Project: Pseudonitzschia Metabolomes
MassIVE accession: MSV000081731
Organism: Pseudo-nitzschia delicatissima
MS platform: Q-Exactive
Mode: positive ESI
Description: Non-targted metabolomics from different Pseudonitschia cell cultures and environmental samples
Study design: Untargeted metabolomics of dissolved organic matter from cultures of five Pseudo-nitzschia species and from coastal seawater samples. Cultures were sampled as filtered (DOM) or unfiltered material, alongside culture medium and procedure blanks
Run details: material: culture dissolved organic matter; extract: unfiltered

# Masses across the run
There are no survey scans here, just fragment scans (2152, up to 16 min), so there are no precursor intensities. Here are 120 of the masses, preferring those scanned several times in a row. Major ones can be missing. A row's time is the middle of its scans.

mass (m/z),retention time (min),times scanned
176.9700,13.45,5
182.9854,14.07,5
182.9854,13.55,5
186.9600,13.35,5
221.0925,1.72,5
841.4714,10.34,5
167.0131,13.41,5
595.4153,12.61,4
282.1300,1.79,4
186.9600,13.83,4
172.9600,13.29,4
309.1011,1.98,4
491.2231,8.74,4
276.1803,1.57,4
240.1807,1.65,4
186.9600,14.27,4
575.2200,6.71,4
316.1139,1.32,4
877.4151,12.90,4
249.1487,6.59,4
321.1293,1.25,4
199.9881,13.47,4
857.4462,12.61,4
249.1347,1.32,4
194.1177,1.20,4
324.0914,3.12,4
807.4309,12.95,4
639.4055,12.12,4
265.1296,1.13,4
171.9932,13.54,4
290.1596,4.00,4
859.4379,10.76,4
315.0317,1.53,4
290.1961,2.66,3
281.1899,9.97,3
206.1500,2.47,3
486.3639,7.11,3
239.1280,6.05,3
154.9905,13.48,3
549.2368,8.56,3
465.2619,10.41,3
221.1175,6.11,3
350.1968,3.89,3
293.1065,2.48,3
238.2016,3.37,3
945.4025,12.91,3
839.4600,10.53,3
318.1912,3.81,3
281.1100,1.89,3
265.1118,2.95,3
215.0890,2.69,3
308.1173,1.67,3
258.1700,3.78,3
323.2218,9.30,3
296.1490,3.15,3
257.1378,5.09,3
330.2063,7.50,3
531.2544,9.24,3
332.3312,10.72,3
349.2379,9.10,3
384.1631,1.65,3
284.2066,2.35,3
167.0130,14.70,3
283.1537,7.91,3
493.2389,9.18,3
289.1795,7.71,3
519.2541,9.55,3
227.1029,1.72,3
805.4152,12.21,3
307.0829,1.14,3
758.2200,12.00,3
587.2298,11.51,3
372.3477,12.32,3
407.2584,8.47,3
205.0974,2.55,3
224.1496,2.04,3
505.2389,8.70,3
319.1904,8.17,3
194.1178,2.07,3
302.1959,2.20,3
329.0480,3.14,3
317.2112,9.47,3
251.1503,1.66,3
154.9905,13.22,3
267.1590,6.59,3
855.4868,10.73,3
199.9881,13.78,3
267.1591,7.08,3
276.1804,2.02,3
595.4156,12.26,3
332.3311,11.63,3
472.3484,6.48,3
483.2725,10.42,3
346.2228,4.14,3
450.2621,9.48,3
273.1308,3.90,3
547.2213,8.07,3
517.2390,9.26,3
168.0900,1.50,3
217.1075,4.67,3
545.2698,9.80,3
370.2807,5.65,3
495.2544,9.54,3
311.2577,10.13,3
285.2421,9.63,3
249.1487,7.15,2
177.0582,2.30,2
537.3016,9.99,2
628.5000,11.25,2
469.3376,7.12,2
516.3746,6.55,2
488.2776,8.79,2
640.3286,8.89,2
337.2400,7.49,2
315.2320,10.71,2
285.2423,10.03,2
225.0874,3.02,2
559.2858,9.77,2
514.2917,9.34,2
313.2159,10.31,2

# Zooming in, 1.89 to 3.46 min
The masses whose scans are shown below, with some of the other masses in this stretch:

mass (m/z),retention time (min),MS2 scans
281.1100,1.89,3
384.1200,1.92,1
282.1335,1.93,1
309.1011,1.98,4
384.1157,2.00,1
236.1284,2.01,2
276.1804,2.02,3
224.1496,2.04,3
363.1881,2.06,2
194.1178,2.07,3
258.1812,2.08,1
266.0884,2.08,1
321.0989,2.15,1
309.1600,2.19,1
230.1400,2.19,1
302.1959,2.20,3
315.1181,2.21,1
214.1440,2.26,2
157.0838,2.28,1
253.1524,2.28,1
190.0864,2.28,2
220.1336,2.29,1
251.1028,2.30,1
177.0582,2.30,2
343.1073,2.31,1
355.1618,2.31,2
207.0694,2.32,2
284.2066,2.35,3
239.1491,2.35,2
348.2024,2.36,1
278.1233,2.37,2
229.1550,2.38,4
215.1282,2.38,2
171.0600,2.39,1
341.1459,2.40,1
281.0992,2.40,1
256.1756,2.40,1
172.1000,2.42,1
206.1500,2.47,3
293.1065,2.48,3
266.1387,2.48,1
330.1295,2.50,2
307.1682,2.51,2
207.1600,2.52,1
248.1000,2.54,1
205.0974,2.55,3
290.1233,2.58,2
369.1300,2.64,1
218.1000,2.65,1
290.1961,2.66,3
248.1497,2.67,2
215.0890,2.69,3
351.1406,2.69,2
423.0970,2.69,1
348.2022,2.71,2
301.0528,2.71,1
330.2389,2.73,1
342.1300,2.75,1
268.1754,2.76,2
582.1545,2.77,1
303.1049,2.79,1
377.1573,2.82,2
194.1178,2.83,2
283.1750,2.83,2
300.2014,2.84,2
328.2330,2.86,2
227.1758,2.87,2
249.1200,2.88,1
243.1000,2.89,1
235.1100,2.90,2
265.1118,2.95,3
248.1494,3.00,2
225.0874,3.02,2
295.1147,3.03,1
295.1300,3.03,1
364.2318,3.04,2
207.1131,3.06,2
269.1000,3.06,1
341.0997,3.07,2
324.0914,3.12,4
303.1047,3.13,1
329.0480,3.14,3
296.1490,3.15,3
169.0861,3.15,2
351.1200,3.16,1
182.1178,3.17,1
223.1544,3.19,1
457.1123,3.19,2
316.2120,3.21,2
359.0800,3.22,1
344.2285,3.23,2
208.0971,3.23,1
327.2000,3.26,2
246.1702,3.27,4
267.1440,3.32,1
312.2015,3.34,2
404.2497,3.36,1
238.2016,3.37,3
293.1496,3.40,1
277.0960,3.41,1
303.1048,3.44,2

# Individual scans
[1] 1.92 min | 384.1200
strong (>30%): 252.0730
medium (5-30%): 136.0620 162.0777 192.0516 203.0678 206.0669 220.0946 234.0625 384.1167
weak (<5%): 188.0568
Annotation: Fragments with one fitting formula: 162.0777 C7H8N5+, 136.0620 C5H6N5+.

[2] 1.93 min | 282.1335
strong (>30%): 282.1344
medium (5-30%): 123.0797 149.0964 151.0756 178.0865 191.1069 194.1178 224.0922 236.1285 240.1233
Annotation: Tentative composition C14H20NO5+. Confidence 0.59.
Peak formulas, by exact mass:
- 282.1344 = precursor
- 240.1233 = C12H18NO4+ (C2H2O lost)
- 236.1285 = C13H18NO3+ (CH2O2 lost)
- 224.0922 = C11H14NO4+ (C3H6O lost)
- 194.1178 = C11H16NO2+ (C3H4O3 lost)
- 191.1069 = C12H15O2+ (C2H5NO3 lost)
- 178.0865 = C10H12NO2+ (C4H8O3 lost)
- 151.0756 = C9H11O2+ (C5H9NO3 lost)
- 149.0964 = C10H13O+ (C4H7NO4 lost)
- 123.0797 = C8H11O+ (C6H9NO4 lost)

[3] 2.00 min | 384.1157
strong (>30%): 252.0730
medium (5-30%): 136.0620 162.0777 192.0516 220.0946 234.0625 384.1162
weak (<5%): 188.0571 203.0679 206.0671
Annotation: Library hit: S-N6-succinyladenosine; C14H17N5O8; [M+H]+; O=C(O)CC(Nc1ncnc2c1ncn2C1OC(CO)C(O)C1O)C(=O)O. Class: Purine nucleosides.
Peak formulas, by exact mass:
- 384.1162 = precursor
- 252.0730 = C9H10N5O4+ from *n1cnc2c(NC(CC(=O)O)C(=O)O)ncnc21
- 234.0625 = C9H8N5O3+ (C5H10O5 lost)
- 192.0516 = C7H6N5O2+ (C7H12O6 lost)
- 188.0571 = C8H6N5O+ (C6H12O7 lost)
- 162.0777 = C7H8N5+
- 136.0620 = C5H6N5+ protonated adenine

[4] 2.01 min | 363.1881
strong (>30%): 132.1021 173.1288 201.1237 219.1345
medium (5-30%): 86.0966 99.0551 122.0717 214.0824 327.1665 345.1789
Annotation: Likely formula C14H26N4O7 ([M+H]+, ion C14H27N4O7+). Confidence 0.99. Class: Polypeptides.
Peak formulas, by exact mass:
- 327.1665 = C14H23N4O5+ (2 H2O lost)
- 219.1345 = C9H19N2O4+ (C5H8N2O3 lost)
- 214.0824 = C8H12N3O4+ (C6H15NO3 lost)
- 201.1237 = C9H17N2O3+ (C5H10N2O4 lost)
- 173.1288 = C8H17N2O2+ (C6H10N2O5 lost)
- 132.1021 = C6H14NO2+
- 122.0717 = C6H8N3+
- 99.0551 = C4H7N2O+
- 86.0966 = C5H12N+

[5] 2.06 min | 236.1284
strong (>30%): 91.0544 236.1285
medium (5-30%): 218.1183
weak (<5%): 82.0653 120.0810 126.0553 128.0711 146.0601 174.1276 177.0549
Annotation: The ion is C13H18NO3+. Confidence 1.00.
Peak formulas, by exact mass:
- 236.1285 = precursor
- 218.1183 = C13H16NO2+ (H2O lost)
- 174.1276 = C12H16N+ (CH2O3 lost)
- 91.0544 = C7H7+ (C6H11NO3 lost)

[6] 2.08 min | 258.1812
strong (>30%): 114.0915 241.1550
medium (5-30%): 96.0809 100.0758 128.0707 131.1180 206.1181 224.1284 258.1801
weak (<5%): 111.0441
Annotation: Likely formula C12H23N3O3 ([M+H]+, ion C12H24N3O3+). Confidence 0.97. Class: Fatty Acyls.
Ranked candidates for C12H23N3O3 [M+H]+:
- NC(=O)CCCCCNC(=O)CCCCC(N)=O (in silico) (0.18)
- not listed (0.82)
Peak formulas, by exact mass:
- 258.1801 = precursor
- 241.1550 = C12H21N2O3+ (NH3 lost)
- 131.1180 = C6H15N2O+ (C6H9NO2 lost)
- 128.0707 = C6H10NO2+ (C6H14N2O lost)
- 114.0915 = C6H12NO+ (C6H12N2O2 lost)
- 100.0758 = C5H10NO+ (C7H14N2O2 lost)
- 96.0809 = C6H10N+ (C6H14N2O3 lost)

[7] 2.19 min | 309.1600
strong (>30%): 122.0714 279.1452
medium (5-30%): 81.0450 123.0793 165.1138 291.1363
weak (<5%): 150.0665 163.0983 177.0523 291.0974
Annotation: Fragments with one fitting formula: 165.1138 C8H13N4+, 122.0714 C6H8N3+, 81.0450 C4H5N2+.

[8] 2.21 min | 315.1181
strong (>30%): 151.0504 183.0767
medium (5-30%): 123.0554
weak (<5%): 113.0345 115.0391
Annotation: Mass differences fit C5H8O4 to 183.0767. Fragments with one fitting formula: 123.0554 C6H7N2O+. Ranked ion formulas (unconfirmed): C13H19N2O7+, score 0.42.

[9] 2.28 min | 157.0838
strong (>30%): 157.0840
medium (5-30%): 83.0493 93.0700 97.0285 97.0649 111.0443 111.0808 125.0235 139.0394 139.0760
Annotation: Fragments with one fitting formula: 111.0443 C6H7O2+, 97.0285 C5H5O2+, 83.0493 C5H7O+.

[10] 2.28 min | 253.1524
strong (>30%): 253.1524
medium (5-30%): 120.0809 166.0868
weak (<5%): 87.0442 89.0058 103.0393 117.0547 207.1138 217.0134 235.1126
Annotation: Tentative composition C11H22N2NaO3+. Another ion of the same compound would help confirm this. Confidence 0.89.
Peak formulas, by exact mass:
- 253.1524 = precursor
- 166.0868 = C9H12NO2+
- 120.0809 = C8H10N+
- 117.0547 = C5H9O3+ (C6H13N2Na lost)
- 103.0393 = C4H7O3+ (C7H15N2Na lost)
- 87.0442 = C4H7O2+ (C7H15N2NaO lost)

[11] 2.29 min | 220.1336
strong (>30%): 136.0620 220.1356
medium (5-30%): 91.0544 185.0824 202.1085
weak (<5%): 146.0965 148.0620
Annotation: Fragments with one fitting formula: 91.0544 C7H7+.

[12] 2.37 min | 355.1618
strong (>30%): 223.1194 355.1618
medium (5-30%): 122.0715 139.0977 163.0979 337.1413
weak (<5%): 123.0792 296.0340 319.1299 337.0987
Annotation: Tentative composition C15H23N4O6+. Confidence 0.61.
Peak formulas, by exact mass:
- 355.1618 = precursor
- 223.1194 = C10H15N4O2+ (C5H8O4 lost)
- 163.0979 = C8H11N4+ (C7H12O6 lost)
- 139.0977 = C6H11N4+
- 122.0715 = C6H8N3+

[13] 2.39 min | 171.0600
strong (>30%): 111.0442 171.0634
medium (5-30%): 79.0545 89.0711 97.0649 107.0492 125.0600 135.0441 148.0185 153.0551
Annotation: Fragments with one fitting formula: 107.0492 C7H7O+, 97.0649 C6H9O+, 79.0545 C6H7+.

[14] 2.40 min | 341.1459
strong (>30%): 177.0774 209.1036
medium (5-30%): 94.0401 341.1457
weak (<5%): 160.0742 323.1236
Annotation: Mass differences fit C5H8O4 to 209.1036. Ranked ion formulas (unconfirmed): C14H21N4O6+, score 0.78. If right, neutral C14H20N4O6, [M+H]+. Assuming C14H21N4O6+: assigned ions: 209.1036 C9H13N4O2+, 177.0774 C8H9N4O+, 94.0401 C4H4N3+.

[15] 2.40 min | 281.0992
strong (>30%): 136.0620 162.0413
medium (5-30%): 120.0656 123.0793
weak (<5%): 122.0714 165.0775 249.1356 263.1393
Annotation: [M+H]+ of C10H12N6O4; best candidate, uncertain: 3-hydroxy-2-(7H-purin-6-ylcarbamoylamino)butanoic acid, CC(O)C(NC(=O)Nc1ncnc2nc[nH]c12)C(=O)O. Confidence 0.66.
Ranked candidates for C10H12N6O4 [M+H]+:
- 3-hydroxy-2-(7H-purin-6-ylcarbamoylamino)butanoic acid, CC(O)C(NC(=O)Nc1ncnc2nc[nH]c12)C(=O)O (0.66)
- not listed (0.34)
Peak formulas, by exact mass:
- 165.0775 = C7H9N4O+ (C3H4N2O3 lost)
- 162.0413 = C6H4N5O+ (C4H9NO3 lost)
- 136.0620 = C5H6N5+ (C5H7NO4 lost)
- 120.0656 = C4H10NO3+ (C6H3N5O lost)

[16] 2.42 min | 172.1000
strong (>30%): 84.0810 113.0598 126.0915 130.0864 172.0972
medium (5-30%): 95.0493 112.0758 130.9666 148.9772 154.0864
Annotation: Unassigned.

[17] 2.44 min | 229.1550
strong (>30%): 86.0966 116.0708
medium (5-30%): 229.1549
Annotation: [M+H]+ of C11H20N2O3; a weak lead is H-Ile-Pro-OH, CCC(C)C(N)C(=O)N1CCCC1C(=O)O or something close to it. Confidence 0.51. Class: Carboxylic acids and derivatives.
Ranked candidates for C11H20N2O3 [M+H]+:
- H-Ile-Pro-OH, CCC(C)C(N)C(=O)N1CCCC1C(=O)O (0.18)
- Leucylproline, CC(C)CC(N)C(=O)N1CCCC1C(=O)O (0.14)
- not listed (0.68)
Peak formulas, by exact mass:
- 229.1549 = precursor
- 116.0708 = C5H10NO2+ (C6H11NO lost)
- 86.0966 = C5H12N+ (C6H9NO3 lost)

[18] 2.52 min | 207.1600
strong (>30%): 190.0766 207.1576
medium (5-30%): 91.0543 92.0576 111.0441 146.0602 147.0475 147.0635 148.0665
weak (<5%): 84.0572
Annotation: Not annotated.

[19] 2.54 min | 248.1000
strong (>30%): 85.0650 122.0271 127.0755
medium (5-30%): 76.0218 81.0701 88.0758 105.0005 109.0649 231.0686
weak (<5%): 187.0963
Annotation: Fragments with one fitting formula: 127.0755 C7H11O2+, 109.0649 C7H9O+, 88.0758 C4H10NO+, 85.0650 C5H9O+, 81.0701 C6H9+.

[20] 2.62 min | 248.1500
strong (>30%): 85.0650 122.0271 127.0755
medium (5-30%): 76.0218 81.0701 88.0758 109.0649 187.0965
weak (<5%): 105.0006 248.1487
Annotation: Likely formula C11H21NO5 ([M+H]+, ion C11H22NO5+). Confidence 0.79.
Ranked candidates for C11H21NO5 [M+H]+:
- O=C(O)CCCCCC(=O)OCCNCCO (in silico) (0.19)
- 7-[bis(2-hydroxyethyl)amino]-7-oxoheptanoic acid, O=C(O)CCCCCC(=O)N(CCO)CCO (0.07)
- not listed (0.74)
Peak formulas, by exact mass:
- 248.1487 = precursor
- 187.0965 = C9H15O4+ (C2H7NO lost)
- 127.0755 = C7H11O2+ (C4H11NO3 lost)
- 109.0649 = C7H9O+
- 88.0758 = C4H10NO+ (C7H12O4 lost)
- 85.0650 = C5H9O+ (C6H13NO4 lost)
- 81.0701 = C6H9+ (C5H13NO5 lost)

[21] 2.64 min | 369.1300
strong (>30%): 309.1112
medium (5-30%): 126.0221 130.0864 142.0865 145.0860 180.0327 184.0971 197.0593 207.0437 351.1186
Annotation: Tentative composition C16H26KO7+. Another ion of the same compound would help confirm this. Confidence 0.55.
Peak formulas, by exact mass:
- 309.1112 = C14H22KO5+ (C2H4O2 lost)
- 197.0593 = C13H9O2+
- 145.0860 = C7H13O3+

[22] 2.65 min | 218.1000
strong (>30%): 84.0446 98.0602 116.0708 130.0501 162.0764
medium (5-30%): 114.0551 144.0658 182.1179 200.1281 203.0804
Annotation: Fragments with one fitting formula: 162.0764 C6H12NO4+, 144.0658 C6H10NO3+. Ranked ion formulas (unconfirmed): C7H17NNaO5+, score 0.31.

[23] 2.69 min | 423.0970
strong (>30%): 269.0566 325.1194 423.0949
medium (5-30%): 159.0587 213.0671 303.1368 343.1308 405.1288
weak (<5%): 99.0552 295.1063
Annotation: [M+Na]+ of C13H25N2O8PS, probably S-acetylphosphopantotheine, CC(=O)SCCNC(=O)CCNC(=O)C(O)C(C)(C)COP(=O)(O)O. Confidence 0.74. Class: Carboxylic acids and derivatives.
Ranked candidates for C13H25N2O8PS [M+Na]+:
- S-acetylphosphopantotheine, CC(=O)SCCNC(=O)CCNC(=O)C(O)C(C)(C)COP(=O)(O)O (0.74)
- not listed (0.26)
Peak formulas, by exact mass:
- 423.0949 = precursor
- 343.1308 = C13H24N2NaO5S+ (HPO3 lost)
- 325.1194 = C13H22N2NaO4S+ (H3PO4 lost)
- 295.1063 = C10H20N2O6P+ (C3H5NaO2S lost)
- 269.0566 = C9H14N2NaO4S+ (C4H11O4P lost)
- 159.0587 = C6H11N2OS+
- 99.0552 = C4H7N2O+

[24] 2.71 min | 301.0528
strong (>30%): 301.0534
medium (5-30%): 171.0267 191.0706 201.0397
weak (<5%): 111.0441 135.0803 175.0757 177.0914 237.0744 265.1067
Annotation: Tentative composition C10H14NaO9+. Another ion of the same compound would help confirm this. Confidence 0.70.
Peak formulas, by exact mass:
- 301.0534 = precursor
- 201.0397 = C8H9O6+ (C2H5NaO3 lost)
- 171.0267 = C5H8NaO5+ (C5H6O4 lost)
- 111.0441 = C6H7O2+ (C4H7NaO7 lost)

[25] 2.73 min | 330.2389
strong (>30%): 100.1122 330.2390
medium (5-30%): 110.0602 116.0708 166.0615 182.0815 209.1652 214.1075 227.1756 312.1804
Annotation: Likely formula C16H31N3O4 ([M+H]+, ion C16H32N3O4+). Confidence 0.74. Class: Carboxylic acids and derivatives.
Peak formulas, by exact mass:
- 330.2390 = precursor
- 227.1756 = C12H23N2O2+ (C4H9NO2 lost)
- 214.1075 = C10H16NO4+ (C6H16N2 lost)
- 209.1652 = C12H21N2O+ (C4H11NO3 lost)
- 166.0615 = C7H8N3O2+
- 116.0708 = C5H10NO2+
- 110.0602 = C6H8NO+
- 100.1122 = C6H14N+

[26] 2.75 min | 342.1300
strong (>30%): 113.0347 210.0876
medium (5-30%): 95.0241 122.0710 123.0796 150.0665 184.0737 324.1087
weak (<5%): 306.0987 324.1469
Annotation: Tentative composition C14H20N3O7+. Confidence 0.81.
Peak formulas, by exact mass:
- 210.0876 = C9H12N3O3+ (C5H8O4 lost)
- 150.0665 = C7H8N3O+ (C7H12O6 lost)
- 122.0710 = C6H8N3+
- 113.0347 = C4H5N2O2+
- 95.0241 = C4H3N2O+

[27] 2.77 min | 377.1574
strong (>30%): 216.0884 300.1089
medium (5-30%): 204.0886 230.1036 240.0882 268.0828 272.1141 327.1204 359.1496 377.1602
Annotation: Not annotated.

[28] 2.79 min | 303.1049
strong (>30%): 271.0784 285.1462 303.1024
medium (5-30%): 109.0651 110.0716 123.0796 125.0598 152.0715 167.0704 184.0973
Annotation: Mass differences fit CH4O to 271.0784. Fragments with one fitting formula: 125.0598 C7H9O2+, 110.0716 C5H8N3+, 109.0651 C7H9O+.

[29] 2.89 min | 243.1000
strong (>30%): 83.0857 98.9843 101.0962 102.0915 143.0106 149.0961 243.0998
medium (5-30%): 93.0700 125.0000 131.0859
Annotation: Likely formula C8H19O6P ([M+H]+, ion C8H20O6P+). Confidence 0.76. Class: Organic phosphoric acids and derivatives. This scan alone may not settle the call.
Ranked candidates for C8H19O6P [M+H]+:
- 2-butoxyethyl 2-hydroxyethyl hydrogen phosphate, CCCCOCCOP(=O)(O)OCCO (0.50)
- not listed (0.50)
Peak formulas, by exact mass:
- 243.0998 = precursor
- 143.0106 = C2H8O5P+ (C6H12O lost)
- 125.0000 = C2H6O4P+ (C6H14O2 lost)
- 101.0962 = C6H13O+ (C2H7O5P lost)
- 98.9843 = H4O4P+ (C8H16O2 lost)
- 93.0700 = C7H9+
- 83.0857 = C6H11+

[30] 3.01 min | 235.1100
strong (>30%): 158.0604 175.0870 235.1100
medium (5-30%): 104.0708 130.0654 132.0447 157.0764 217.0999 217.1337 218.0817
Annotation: Likely formula C12H14N2O3 ([M+H]+, ion C12H15N2O3+). Confidence 0.85.
Peak formulas, by exact mass:
- 235.1100 = precursor
- 218.0817 = C12H12NO3+ (NH3 lost)
- 175.0870 = C10H11N2O+ (C2H4O2 lost)
- 158.0604 = C10H8NO+ (C2H7NO2 lost)
- 157.0764 = C10H9N2+ (C2H6O3 lost)
- 132.0447 = C8H6NO+ (C4H9NO2 lost)
- 130.0654 = C9H8N+ (C3H7NO3 lost)
- 104.0708 = C4H10NO2+ (C8H5NO lost)

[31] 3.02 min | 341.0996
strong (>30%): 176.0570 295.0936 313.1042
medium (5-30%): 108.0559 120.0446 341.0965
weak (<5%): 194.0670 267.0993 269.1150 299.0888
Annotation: [M+H]+ of C15H12N6O4; best candidate, uncertain: Nc1nc2ncc(CN(C=O)c3ccc(C(=O)O)cc3)nc2c(=O)[nH]1. Confidence 0.55.
Ranked candidates for C15H12N6O4 [M+H]+:
- Nc1nc2ncc(CN(C=O)c3ccc(C(=O)O)cc3)nc2c(=O)[nH]1 (0.55)
- Nc1nc2ncc(CNc3ccc(C(=O)C(=O)O)cc3)nc2c(=O)[nH]1 (0.05)
- not listed (0.40)
Peak formulas, by exact mass:
- 341.0965 = precursor
- 313.1042 = C14H13N6O3+ (CO lost)
- 295.0936 = C14H11N6O2+ (CH2O2 lost)
- 269.1150 = C13H13N6O+ (C2O3 lost)
- 176.0570 = C7H6N5O+ (C8H7NO3 lost)
- 120.0446 = C7H6NO+
- 108.0559 = C5H6N3+

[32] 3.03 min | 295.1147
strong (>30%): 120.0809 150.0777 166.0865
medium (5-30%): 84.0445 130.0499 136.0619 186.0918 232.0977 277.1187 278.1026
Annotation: Likely formula C11H14N6O4 ([M+H]+, ion C11H15N6O4+). This scan alone may not settle the call. Confidence 0.87.
Ranked candidates for C11H14N6O4 [M+H]+:
- COC(=O)C(NC(=O)Nc1ncnc2nc[nH]c12)C(C)O (in silico) (0.17)
- not listed (0.83)
Peak formulas, by exact mass:
- 150.0777 = C6H8N5+ (C5H7NO4 lost)
- 136.0619 = C5H6N5+ (C6H9NO4 lost)
- 130.0499 = C5H8NO3+ (C6H7N5O lost)
- 120.0809 = C8H10N+ (C3H5N5O4 lost)
- 84.0445 = C4H6NO+

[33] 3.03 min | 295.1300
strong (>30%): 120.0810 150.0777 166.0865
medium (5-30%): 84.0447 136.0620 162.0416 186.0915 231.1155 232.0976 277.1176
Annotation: [M+H]+ of C14H18N2O5, probably Glutamylphenylalanine, NC(CCC(=O)NC(Cc1ccccc1)C(=O)O)C(=O)O. Confidence 0.76. Class: Carboxylic acids and derivatives.
Ranked candidates for C14H18N2O5 [M+H]+:
- Glutamylphenylalanine, NC(CCC(=O)NC(Cc1ccccc1)C(=O)O)C(=O)O (0.76)
- not listed (0.24)
Peak formulas, by exact mass:
- 277.1176 = C14H17N2O4+ (H2O lost)
- 232.0976 = C13H14NO3+ (CH5NO2 lost)
- 186.0915 = C12H12NO+ (C2H7NO4 lost)
- 166.0865 = C9H12NO2+ from *NC(Cc1ccccc1)C(=O)O
- 120.0810 = C8H10N+ phenylalanine immonium
- 84.0447 = C4H6NO+

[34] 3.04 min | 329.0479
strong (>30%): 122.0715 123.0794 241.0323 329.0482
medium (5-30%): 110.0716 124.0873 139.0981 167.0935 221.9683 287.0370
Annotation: The ion is C11H14NaO10+. Another ion of the same compound would help confirm this.

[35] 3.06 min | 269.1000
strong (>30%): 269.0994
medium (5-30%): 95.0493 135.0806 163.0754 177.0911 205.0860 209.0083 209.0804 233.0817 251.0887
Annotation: Likely formula C11H18O6 ([M+Na]+, ion C11H18NaO6+). Confidence 0.85.
Peak formulas, by exact mass:
- 269.0994 = precursor
- 251.0887 = C11H16NaO5+ (H2O lost)
- 209.0804 = C11H13O4+
- 177.0911 = C11H13O2+
- 163.0754 = C10H11O2+
- 135.0806 = C9H11O+
- 95.0493 = C6H7O+ (C5H11NaO5 lost)

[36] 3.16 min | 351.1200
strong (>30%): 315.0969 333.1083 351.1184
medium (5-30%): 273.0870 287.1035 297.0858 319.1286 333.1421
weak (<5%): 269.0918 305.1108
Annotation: Likely formula C16H18N2O7 ([M+H]+, ion C16H19N2O7+). Confidence 0.90.
Peak formulas, by exact mass:
- 351.1184 = precursor
- 333.1083 = C16H17N2O6+ (H2O lost)
- 315.0969 = C16H15N2O5+ (2 H2O lost)
- 287.1035 = C15H15N2O4+ (CH2O2 + H2O lost)
- 273.0870 = C14H13N2O4+ (C2H6O3 lost)
- 269.0918 = C15H13N2O3+

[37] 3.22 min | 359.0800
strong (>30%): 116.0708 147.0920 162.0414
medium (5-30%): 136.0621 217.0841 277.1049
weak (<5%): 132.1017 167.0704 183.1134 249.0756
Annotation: Fragments with one fitting formula: 147.0920 C9H11N2+, 136.0621 C5H6N5+, 116.0708 C5H10NO2+.

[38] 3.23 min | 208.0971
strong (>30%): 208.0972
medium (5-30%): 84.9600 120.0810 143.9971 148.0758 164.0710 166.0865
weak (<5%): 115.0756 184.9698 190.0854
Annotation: Likely formula C11H13NO3 ([M+H]+, ion C11H14NO3+). Confidence 0.75.
Peak formulas, by exact mass:
- 208.0972 = precursor
- 166.0865 = C9H12NO2+ (C2H2O lost)
- 164.0710 = C9H10NO2+ (C2H4O lost)
- 148.0758 = C9H10NO+ (C2H4O2 lost)
- 120.0810 = C8H10N+ (C3H4O3 lost)
- 115.0756 = C6H11O2+ (C5H3NO lost)

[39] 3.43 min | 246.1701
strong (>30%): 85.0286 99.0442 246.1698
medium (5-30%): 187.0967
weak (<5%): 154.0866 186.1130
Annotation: The ion is C12H24NO4+. Confidence 1.00. Class: Fatty Acyls.
Peak formulas, by exact mass:
- 246.1698 = precursor
- 187.0967 = C9H15O4+ (C3H9N lost)
- 99.0442 = C5H7O2+ (C7H17NO2 lost)
- 85.0286 = C4H5O2+ (C8H19NO2 lost)

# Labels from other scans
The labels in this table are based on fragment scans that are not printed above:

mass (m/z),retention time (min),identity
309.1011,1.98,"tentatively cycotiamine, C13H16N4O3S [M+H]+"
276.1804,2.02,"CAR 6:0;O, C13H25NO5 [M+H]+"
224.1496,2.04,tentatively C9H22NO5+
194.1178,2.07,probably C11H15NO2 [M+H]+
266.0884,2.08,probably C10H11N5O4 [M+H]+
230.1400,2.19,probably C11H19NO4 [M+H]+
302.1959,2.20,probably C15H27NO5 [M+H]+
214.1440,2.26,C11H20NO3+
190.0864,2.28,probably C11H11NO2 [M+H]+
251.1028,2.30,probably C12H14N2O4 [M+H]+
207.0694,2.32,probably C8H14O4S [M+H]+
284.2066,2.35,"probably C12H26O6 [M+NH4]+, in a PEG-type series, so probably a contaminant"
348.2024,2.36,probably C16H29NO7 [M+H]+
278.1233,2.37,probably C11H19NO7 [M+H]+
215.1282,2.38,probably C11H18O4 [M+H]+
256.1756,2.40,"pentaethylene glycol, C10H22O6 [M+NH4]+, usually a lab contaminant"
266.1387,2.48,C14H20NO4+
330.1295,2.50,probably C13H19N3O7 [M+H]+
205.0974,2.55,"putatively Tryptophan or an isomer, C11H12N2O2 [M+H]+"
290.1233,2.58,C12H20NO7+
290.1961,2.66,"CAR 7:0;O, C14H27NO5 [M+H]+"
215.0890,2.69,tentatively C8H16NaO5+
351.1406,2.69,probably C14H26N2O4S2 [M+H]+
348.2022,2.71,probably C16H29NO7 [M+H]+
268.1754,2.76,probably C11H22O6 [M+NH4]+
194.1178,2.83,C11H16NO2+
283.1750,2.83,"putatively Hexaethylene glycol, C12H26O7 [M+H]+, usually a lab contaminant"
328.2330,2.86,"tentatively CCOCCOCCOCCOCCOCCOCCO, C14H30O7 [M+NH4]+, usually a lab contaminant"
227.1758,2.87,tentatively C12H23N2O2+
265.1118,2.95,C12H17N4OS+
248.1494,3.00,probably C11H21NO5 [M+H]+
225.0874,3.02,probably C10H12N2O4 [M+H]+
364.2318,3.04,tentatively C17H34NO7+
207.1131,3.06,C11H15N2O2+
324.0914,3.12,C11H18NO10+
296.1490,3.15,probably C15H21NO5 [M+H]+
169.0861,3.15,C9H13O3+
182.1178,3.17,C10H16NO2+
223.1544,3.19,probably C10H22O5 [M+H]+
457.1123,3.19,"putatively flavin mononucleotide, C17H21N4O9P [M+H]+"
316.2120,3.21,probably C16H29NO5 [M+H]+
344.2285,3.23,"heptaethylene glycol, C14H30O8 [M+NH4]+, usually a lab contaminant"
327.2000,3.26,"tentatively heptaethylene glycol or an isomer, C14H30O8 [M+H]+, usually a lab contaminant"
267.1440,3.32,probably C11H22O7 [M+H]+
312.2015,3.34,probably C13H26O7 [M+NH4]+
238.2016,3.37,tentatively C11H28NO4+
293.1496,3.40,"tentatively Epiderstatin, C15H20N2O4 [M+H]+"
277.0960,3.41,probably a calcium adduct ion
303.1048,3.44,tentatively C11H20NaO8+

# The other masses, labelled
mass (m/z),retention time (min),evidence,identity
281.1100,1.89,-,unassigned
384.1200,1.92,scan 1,unassigned
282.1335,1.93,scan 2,tentatively C14H20NO5+
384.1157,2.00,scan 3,"putatively S-N6-succinyladenosine, C14H17N5O8 [M+H]+"
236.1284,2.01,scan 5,C13H18NO3+
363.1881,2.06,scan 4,probably C14H26N4O7 [M+H]+
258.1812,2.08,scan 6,probably C12H23N3O3 [M+H]+
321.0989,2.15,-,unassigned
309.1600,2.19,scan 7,unassigned
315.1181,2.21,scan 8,unassigned
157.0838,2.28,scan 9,unassigned
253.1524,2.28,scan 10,tentatively C11H22N2NaO3+
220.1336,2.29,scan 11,unassigned
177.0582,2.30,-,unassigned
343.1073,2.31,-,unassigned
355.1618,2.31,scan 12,tentatively C15H23N4O6+
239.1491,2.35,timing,"probably [M+H]+ of the molecule that gives 256.1756 (pentaethylene glycol), usually a lab contaminant"
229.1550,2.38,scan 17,"tentatively H-Ile-Pro-OH or an isomer, C11H20N2O3 [M+H]+"
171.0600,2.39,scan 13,unassigned
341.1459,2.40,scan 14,unassigned
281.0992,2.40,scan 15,"tentatively 3-hydroxy-2-(7H-purin-6-ylcarbamoylamino)butanoic acid, C10H12N6O4 [M+H]+"
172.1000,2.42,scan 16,unassigned
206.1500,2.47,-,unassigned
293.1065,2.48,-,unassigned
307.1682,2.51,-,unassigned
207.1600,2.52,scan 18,unassigned
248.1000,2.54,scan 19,unassigned
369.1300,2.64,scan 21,tentatively C16H26KO7+
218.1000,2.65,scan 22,unassigned
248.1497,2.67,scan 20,probably C11H21NO5 [M+H]+
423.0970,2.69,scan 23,"likely S-acetylphosphopantotheine, C13H25N2O8PS [M+Na]+"
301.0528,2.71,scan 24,tentatively C10H14NaO9+
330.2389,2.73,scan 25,probably C16H31N3O4 [M+H]+
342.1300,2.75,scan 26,tentatively C14H20N3O7+
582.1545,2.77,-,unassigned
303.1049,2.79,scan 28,unassigned
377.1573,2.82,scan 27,unassigned
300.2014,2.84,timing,"probably [M+NH4]+ of the molecule that gives 283.1750 (putatively Hexaethylene glycol), usually a lab contaminant"
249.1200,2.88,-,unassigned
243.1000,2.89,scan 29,probably C8H19O6P [M+H]+
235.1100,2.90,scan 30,probably C12H14N2O3 [M+H]+
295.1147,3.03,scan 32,probably C11H14N6O4 [M+H]+
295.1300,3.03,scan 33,"likely Glutamylphenylalanine, C14H18N2O5 [M+H]+"
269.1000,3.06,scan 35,probably C11H18O6 [M+Na]+
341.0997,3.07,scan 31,"tentatively Nc1nc2ncc(CN(C=O)c3ccc(C(=O)O)cc3)nc2c(=O)[nH]1, C15H12N6O4 [M+H]+"
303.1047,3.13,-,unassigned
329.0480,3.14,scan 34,probably C11H14NaO10+
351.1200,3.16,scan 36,probably C16H18N2O7 [M+H]+
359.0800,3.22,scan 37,unassigned
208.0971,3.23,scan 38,probably C11H13NO3 [M+H]+
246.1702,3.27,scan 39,C12H24NO4+
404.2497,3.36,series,"likely a PEG-type polymer or detergent, in a series 44.026 Da apart in neutral mass"

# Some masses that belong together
- At 2.40 min, 2 masses probably come from one molecule, pentaethylene glycol (C10H22O6), usually a lab contaminant: 256.1756 [M+NH4]+ and 239.1491 [M+H]+.
- At 2.83 min, 2 masses probably come from one molecule, putatively Hexaethylene glycol (C12H26O7), usually a lab contaminant: 283.1750 [M+H]+ and 300.2014 [M+NH4]+.